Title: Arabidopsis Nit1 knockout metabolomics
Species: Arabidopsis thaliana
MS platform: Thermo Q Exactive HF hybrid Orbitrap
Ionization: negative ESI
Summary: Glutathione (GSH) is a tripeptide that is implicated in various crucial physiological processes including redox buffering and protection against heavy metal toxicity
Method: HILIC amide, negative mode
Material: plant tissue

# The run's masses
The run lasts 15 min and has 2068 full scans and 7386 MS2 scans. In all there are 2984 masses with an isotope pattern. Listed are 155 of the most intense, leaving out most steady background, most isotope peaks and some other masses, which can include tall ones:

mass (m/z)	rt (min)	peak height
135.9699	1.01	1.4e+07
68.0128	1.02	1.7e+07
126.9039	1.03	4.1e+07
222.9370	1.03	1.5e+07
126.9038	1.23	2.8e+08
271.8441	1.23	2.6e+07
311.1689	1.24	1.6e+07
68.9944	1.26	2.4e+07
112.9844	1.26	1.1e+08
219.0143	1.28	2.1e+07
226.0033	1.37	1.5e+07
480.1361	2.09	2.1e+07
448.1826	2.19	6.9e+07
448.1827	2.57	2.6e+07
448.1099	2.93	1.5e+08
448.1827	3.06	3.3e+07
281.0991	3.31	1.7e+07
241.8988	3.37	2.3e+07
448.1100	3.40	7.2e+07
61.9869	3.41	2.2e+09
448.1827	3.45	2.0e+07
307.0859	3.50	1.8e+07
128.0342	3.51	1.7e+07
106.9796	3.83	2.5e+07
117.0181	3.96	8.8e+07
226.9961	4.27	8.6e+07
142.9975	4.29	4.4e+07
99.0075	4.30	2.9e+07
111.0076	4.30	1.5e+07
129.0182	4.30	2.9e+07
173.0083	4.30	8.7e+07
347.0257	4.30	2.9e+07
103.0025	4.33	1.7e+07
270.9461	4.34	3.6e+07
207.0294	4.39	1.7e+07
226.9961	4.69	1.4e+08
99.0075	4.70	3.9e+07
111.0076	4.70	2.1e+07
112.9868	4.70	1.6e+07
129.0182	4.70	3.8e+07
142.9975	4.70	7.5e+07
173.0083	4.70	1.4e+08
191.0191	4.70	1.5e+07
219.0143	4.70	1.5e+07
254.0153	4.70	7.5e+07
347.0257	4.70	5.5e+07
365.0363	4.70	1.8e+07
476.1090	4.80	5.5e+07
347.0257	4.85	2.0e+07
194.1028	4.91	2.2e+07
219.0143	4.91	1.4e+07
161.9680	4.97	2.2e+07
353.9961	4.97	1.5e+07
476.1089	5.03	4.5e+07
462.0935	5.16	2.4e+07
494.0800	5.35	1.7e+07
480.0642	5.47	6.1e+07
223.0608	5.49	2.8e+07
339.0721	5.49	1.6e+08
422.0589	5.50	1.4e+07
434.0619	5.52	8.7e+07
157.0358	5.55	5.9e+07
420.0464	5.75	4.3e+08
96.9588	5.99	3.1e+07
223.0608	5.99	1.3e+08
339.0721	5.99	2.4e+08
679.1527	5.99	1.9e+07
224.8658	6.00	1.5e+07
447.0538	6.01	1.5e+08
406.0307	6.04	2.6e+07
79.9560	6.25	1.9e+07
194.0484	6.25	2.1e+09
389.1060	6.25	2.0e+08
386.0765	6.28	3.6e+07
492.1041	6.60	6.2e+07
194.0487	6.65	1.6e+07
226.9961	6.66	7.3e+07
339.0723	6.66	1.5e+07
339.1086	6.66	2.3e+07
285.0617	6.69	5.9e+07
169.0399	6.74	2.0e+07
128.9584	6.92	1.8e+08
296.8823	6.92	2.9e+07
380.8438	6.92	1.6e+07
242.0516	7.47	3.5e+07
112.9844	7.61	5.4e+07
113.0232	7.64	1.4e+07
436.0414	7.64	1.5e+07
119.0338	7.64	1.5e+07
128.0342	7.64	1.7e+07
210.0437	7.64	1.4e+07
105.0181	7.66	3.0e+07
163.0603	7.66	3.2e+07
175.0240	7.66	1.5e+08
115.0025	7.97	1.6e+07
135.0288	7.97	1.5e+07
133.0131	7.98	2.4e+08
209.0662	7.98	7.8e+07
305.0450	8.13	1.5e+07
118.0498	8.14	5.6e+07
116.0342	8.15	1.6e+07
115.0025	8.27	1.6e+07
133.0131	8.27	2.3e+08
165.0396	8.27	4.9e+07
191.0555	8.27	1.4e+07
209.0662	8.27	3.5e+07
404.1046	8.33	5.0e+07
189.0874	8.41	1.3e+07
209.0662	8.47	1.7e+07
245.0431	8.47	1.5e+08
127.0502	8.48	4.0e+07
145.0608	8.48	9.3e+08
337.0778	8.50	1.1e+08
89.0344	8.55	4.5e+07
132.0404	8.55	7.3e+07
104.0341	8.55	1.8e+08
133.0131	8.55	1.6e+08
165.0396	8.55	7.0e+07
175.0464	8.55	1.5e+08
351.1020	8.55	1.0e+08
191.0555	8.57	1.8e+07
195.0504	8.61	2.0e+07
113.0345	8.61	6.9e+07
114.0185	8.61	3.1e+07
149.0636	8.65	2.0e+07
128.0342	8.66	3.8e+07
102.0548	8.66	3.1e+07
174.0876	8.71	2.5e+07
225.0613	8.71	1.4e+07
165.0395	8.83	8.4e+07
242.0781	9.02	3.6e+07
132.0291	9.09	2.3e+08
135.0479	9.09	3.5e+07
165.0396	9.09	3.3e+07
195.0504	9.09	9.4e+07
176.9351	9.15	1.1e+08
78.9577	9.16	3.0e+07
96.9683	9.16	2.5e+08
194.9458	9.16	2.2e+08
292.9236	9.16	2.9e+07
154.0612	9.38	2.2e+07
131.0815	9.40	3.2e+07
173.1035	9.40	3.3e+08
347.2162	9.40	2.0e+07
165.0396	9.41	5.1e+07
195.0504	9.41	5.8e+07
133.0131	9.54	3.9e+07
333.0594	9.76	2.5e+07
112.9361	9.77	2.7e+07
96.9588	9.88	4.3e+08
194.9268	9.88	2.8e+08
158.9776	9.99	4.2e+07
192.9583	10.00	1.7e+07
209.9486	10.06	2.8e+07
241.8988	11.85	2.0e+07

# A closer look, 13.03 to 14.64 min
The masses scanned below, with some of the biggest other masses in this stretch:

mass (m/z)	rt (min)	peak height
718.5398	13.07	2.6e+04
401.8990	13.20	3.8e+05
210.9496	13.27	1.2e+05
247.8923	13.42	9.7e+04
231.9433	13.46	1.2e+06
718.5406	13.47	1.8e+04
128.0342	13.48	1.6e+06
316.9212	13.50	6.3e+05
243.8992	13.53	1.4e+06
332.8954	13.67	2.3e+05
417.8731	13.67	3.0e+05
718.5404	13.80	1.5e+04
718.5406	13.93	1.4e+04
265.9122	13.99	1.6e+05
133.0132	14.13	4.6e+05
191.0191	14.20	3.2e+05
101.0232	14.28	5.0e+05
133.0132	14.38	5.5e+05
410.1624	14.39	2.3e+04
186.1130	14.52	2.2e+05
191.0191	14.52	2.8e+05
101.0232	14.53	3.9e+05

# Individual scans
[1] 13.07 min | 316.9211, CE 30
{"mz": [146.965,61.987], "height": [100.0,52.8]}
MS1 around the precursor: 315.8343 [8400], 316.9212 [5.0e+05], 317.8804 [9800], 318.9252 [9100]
Reads as inorganic or metal-containing ion. Estimated probability 0.65.

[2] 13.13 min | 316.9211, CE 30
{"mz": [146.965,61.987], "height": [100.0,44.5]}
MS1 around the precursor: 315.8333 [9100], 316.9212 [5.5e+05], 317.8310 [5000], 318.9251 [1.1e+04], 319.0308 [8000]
Reads as inorganic or metal-containing ion. Estimated probability 0.65.

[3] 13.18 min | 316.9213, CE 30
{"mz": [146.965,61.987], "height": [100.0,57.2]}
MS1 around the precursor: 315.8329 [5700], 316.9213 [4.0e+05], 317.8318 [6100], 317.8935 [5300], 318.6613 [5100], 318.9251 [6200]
Reads as inorganic or metal-containing ion. Estimated probability 0.65.

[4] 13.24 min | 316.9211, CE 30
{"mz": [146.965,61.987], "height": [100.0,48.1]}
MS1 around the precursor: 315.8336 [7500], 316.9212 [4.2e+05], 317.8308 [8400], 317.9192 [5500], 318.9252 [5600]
Reads as salt cluster ion (N4O12Na3-). A better scan would help confirm this. Estimated probability 0.89.

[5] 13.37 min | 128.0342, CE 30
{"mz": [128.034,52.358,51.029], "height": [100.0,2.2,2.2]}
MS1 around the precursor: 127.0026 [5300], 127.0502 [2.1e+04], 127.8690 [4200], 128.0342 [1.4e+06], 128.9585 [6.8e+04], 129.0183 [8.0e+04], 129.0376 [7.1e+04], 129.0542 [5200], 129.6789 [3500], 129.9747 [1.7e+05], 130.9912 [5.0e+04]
Best ion formula, uncertain: C5H6NO3-. A better scan would help confirm this.

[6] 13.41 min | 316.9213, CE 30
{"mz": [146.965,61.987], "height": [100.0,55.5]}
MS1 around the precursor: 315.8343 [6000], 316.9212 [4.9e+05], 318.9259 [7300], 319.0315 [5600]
Reads as salt cluster ion (N4O12Na3-). A better scan would help confirm this. Estimated probability 0.90.

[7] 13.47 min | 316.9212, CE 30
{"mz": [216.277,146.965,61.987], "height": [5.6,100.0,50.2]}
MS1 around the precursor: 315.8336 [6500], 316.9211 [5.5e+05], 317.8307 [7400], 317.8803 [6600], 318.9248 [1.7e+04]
Reads as salt cluster ion (N4O12Na3-). A better scan would help confirm this. Estimated probability 0.87.

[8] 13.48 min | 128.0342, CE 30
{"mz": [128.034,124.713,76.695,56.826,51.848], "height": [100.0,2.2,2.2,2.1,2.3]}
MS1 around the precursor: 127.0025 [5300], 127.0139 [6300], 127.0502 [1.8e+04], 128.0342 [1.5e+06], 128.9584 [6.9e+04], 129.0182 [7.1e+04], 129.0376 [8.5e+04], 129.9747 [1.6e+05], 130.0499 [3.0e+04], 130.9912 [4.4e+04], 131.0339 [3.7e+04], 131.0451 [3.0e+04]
Best ion formula, uncertain: C5H6NO3-. A better scan would help confirm this.

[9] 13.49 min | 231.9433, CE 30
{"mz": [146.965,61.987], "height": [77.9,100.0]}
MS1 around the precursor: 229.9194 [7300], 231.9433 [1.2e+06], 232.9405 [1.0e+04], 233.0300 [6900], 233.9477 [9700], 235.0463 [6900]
Reads as salt cluster ion (N3O9Na2-). Estimated probability 0.97.

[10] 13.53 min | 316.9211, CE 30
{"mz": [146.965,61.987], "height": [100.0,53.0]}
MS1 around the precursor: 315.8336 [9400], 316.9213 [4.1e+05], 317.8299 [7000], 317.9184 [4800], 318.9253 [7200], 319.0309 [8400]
Reads as salt cluster ion (N4O12Na3-). A better scan would help confirm this. Estimated probability 0.91.

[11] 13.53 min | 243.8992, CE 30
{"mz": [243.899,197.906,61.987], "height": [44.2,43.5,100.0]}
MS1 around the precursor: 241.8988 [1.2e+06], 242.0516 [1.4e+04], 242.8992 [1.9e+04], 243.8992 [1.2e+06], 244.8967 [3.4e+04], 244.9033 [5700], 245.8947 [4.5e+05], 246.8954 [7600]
Reads as inorganic or metal-containing ion. A better scan would help confirm this. Estimated probability 0.77.

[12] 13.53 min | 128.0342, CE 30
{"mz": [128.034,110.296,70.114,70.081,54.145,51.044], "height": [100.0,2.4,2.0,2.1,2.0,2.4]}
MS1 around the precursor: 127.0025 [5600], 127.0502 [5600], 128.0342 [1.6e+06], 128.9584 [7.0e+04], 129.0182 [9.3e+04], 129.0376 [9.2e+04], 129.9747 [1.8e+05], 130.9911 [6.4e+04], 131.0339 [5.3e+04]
Best ion formula, uncertain: C5H6NO3-. A better scan would help confirm this.

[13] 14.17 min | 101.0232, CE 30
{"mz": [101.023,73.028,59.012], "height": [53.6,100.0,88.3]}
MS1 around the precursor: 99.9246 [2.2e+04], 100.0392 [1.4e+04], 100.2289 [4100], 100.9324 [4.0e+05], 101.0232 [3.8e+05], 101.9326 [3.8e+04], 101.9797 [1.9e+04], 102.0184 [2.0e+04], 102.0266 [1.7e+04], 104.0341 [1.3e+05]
Ion formula C4H5O3-; adduct and structure open. Estimated probability 0.91.

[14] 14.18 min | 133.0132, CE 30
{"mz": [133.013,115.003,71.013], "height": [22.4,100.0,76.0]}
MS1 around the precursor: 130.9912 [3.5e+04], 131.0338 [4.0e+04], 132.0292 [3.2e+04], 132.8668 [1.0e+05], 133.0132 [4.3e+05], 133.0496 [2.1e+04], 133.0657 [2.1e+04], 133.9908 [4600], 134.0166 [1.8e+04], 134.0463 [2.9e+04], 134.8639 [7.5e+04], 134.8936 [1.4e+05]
Ion formula C4H5O5-; adduct and structure open. Estimated probability 0.92.

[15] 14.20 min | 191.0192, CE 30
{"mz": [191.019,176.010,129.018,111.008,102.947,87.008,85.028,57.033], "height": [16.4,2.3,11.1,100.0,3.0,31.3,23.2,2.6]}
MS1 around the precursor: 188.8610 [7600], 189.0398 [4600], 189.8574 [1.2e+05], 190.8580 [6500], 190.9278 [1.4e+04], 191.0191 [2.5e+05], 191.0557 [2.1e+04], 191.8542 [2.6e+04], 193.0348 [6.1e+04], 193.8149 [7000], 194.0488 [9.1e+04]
Fragments: 129.018 C5H5O4-, 111.008 C5H3O3-, 87.008 C3H3O3-, 85.028 C4H5O2-. Putatively Citric acid (C6H8O7, [M-H]-): O=C(O)CC(O)(CC(=O)O)C(=O)O. Class: Organic acids and derivatives > Carboxylic acids and derivatives.

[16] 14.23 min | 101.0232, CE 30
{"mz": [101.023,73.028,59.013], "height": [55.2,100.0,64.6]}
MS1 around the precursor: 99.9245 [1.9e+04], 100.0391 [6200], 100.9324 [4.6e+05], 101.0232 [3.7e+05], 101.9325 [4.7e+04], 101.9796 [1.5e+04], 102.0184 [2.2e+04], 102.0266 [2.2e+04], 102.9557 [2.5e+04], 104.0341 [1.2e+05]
Ion formula C4H5O3-; adduct and structure open. Estimated probability 0.91.

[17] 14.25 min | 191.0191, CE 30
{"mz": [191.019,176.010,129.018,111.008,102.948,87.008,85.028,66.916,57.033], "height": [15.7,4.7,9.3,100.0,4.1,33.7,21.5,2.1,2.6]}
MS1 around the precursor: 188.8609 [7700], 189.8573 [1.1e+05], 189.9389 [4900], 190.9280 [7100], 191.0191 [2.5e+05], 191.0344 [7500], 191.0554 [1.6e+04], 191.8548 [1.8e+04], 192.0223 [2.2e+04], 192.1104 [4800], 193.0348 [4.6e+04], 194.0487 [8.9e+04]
Assigned product ions: 129.018 C5H5O4-, 111.008 C5H3O3-, 87.008 C3H3O3-, 85.028 C4H5O2-, 57.033 C3H5O-. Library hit: Citric acid; C6H8O7; [M-H]-; O=C(O)CC(O)(CC(=O)O)C(=O)O. Compound class: Organic acids and derivatives / Carboxylic acids and derivatives.

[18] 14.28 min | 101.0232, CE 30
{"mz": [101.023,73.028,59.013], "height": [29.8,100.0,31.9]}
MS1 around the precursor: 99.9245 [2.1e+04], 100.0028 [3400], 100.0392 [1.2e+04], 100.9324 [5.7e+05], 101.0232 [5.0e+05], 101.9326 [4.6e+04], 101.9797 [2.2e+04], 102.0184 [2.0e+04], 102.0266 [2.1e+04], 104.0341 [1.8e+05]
Ion formula C4H5O3-; adduct and structure open. Estimated probability 0.91.

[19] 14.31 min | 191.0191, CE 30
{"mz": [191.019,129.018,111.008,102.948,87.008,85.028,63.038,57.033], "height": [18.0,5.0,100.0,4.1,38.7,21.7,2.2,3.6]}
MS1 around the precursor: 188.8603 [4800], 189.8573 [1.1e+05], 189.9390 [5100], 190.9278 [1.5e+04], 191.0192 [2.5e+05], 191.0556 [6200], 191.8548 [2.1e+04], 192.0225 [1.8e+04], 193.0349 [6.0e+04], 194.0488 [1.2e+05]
C6H8O7, seen as [M-H]-. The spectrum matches Citric acid, OC(=O)C(O)(CC(=O)O)CC(=O)O (MSI level 2).

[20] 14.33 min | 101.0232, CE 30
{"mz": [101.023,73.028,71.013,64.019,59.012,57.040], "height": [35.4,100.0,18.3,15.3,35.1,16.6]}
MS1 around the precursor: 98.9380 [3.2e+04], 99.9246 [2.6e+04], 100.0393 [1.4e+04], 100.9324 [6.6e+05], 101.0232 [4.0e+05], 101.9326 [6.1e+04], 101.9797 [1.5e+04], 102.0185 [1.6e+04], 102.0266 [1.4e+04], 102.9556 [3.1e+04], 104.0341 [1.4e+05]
Ion formula C4H5O3-; adduct and structure open. Estimated probability 0.91.

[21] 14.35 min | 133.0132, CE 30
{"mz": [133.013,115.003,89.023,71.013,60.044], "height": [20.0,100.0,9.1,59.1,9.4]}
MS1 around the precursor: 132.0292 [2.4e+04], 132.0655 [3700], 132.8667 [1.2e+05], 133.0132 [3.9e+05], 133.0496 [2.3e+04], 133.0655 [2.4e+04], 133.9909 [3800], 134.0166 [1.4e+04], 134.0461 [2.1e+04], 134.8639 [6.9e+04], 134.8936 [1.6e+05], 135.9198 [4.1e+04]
Ion formula C4H5O5-; adduct and structure open. Estimated probability 0.92.

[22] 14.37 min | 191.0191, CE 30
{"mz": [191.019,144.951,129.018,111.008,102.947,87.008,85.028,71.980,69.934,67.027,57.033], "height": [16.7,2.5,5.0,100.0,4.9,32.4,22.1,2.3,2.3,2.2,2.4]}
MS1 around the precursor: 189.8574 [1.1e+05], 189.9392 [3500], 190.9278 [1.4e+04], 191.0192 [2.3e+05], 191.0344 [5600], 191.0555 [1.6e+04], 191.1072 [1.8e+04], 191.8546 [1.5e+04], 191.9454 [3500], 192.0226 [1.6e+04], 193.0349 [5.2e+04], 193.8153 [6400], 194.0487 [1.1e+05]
C6H8O7, seen as [M-H]-. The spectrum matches Citric acid, O=C(O)CC(O)(CC(=O)O)C(=O)O (MSI level 2). Class: Organic acids and derivatives > Carboxylic acids and derivatives.

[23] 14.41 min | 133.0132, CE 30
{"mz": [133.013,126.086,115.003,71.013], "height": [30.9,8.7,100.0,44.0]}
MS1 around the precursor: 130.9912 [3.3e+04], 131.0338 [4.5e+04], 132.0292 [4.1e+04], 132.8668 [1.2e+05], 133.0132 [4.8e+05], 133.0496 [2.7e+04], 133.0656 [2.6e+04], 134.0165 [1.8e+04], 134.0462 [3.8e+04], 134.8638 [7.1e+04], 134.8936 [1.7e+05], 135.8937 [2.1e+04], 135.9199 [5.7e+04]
Ion formula C4H5O5-; adduct and structure open. Estimated probability 0.92.

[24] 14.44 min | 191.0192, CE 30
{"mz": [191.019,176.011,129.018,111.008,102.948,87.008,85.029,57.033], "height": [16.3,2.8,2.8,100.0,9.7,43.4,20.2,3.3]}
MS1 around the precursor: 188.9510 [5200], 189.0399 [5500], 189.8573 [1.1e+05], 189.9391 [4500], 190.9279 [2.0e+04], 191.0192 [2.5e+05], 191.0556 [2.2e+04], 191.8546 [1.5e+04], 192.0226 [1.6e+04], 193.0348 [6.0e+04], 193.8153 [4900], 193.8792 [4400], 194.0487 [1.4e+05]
Assigned product ions: 111.008 C5H3O3-, 87.008 C3H3O3-, 85.029 C4H5O2-, 57.033 C3H5O-. C6H8O7, seen as [M-H]-. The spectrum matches Citric acid, O=C(O)CC(O)(CC(=O)O)C(=O)O (MSI level 2). Belongs to Carboxylic acids and derivatives.

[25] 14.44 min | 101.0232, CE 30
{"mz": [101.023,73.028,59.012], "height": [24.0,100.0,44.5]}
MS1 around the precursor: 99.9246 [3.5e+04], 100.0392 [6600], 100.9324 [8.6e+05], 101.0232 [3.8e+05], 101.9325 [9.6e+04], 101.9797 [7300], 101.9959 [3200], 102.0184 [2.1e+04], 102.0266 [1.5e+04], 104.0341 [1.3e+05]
Peaks explained: 73.028 C3H5O2-, 59.012 C2H3O2-. Ion formula C4H5O3-; adduct and structure open. Estimated probability 0.91.

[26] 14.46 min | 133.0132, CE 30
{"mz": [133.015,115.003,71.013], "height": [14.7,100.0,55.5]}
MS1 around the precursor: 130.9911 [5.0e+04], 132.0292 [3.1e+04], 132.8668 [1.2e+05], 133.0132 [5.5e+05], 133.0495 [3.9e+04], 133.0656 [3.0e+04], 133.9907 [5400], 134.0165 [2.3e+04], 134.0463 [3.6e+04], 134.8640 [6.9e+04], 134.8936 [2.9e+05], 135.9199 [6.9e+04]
Ion formula C4H5O5-; adduct and structure open. Estimated probability 0.92.

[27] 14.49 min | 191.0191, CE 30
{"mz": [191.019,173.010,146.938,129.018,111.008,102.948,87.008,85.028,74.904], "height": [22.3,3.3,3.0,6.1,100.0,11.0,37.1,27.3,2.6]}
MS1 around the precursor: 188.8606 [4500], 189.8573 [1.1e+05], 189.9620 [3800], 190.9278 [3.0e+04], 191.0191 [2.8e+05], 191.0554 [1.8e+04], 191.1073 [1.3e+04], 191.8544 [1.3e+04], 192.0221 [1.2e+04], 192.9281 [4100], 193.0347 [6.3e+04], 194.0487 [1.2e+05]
C6H8O7, seen as [M-H]-. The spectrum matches Citric acid, O=C(O)CC(O)(CC(=O)O)C(=O)O (MSI level 2). Belongs to Organic acids and derivatives > Carboxylic acids and derivatives.

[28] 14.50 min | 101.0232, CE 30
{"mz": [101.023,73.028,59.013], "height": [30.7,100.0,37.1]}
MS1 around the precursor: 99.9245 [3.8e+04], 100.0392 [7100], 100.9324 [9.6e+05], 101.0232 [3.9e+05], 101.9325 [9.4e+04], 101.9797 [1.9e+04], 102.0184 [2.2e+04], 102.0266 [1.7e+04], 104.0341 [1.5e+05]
Ion formula C4H5O3-; adduct and structure open. Estimated probability 0.91.

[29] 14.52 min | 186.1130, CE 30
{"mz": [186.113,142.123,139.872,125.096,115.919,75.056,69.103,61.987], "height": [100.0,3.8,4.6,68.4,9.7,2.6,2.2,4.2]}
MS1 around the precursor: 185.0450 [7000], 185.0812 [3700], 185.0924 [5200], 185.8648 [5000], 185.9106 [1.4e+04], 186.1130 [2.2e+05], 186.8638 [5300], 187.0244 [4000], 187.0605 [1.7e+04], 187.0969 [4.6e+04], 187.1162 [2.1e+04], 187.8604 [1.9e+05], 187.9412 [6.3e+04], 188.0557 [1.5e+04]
Assigned product ions: 142.123 C8H16NO-, 125.096 C8H13O-. Ion C9H16NO3-, likely [M-H]- of C9H17NO3; structure open. Estimated probability 0.98.
Possible structures for C9H17NO3 [M-H]- (probability): 9-amino-9-oxononanoic acid, NC(=O)CCCCCCCC(=O)O, p=60%; 8-amino-2-methyl-8-oxooctanoic acid, CC(CCCCCC(N)=O)C(=O)O, p=4%; something else, p=36%

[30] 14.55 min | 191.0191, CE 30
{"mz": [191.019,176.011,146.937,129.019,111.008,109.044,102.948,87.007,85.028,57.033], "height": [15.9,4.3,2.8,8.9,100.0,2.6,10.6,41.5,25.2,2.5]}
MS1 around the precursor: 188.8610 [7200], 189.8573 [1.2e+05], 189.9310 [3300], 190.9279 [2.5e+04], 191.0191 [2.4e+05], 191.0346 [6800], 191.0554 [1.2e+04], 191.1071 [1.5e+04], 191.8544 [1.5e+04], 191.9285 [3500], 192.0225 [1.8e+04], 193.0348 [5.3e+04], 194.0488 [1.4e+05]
Assigned ions: 111.008 C5H3O3-, 87.007 C3H3O3-, 85.028 C4H5O2-. Citric acid, C6H8O7, [M-H]-, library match (level 2). SMILES O=C(O)CC(O)(CC(=O)O)C(=O)O. Class: Organic acids and derivatives > Carboxylic acids and derivatives.

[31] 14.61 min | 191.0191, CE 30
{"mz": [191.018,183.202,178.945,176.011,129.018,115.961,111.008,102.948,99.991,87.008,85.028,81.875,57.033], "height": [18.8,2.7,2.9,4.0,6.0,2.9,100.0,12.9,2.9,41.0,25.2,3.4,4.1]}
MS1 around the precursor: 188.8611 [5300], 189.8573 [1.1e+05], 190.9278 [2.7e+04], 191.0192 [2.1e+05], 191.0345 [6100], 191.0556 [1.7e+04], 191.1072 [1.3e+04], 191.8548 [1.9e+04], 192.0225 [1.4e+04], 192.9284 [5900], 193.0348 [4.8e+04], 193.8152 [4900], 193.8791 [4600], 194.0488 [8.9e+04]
[M-H]- of Citric acid (C6H8O7); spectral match. O=C(O)CC(O)(CC(=O)O)C(=O)O. Belongs to Organic acids and derivatives > Carboxylic acids and derivatives.

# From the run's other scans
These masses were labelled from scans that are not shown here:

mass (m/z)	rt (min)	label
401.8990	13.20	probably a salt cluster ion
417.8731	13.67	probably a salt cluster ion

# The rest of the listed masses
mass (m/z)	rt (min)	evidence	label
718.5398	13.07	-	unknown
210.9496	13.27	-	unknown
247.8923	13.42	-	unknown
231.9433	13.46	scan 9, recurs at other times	probably a salt cluster ion (perhaps background, or a peak's tail)
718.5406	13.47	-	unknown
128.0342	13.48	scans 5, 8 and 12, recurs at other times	tentatively C5H6NO3- (perhaps background, or a peak's tail)
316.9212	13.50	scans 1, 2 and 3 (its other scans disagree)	probably an inorganic or metal-containing ion
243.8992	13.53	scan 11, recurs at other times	probably an inorganic or metal-containing ion (perhaps background, or a peak's tail)
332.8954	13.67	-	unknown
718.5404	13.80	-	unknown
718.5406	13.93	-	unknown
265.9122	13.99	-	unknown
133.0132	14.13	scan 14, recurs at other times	C4H5O5- (perhaps background, or a peak's tail)
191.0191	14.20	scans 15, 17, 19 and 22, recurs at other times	putatively Citric acid, C6H8O7 [M-H]- (perhaps background, or a peak's tail)
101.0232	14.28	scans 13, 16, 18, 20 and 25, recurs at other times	C4H5O3- (perhaps background, or a peak's tail)
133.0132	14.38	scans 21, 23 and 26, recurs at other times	C4H5O5- (perhaps background, or a peak's tail)
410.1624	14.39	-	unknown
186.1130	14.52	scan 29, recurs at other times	probably C9H17NO3 [M-H]- (perhaps background, or a peak's tail)
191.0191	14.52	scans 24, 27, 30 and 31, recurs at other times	putatively Citric acid, C6H8O7 [M-H]- (perhaps background, or a peak's tail)
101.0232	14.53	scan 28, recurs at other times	C4H5O3- (perhaps background, or a peak's tail)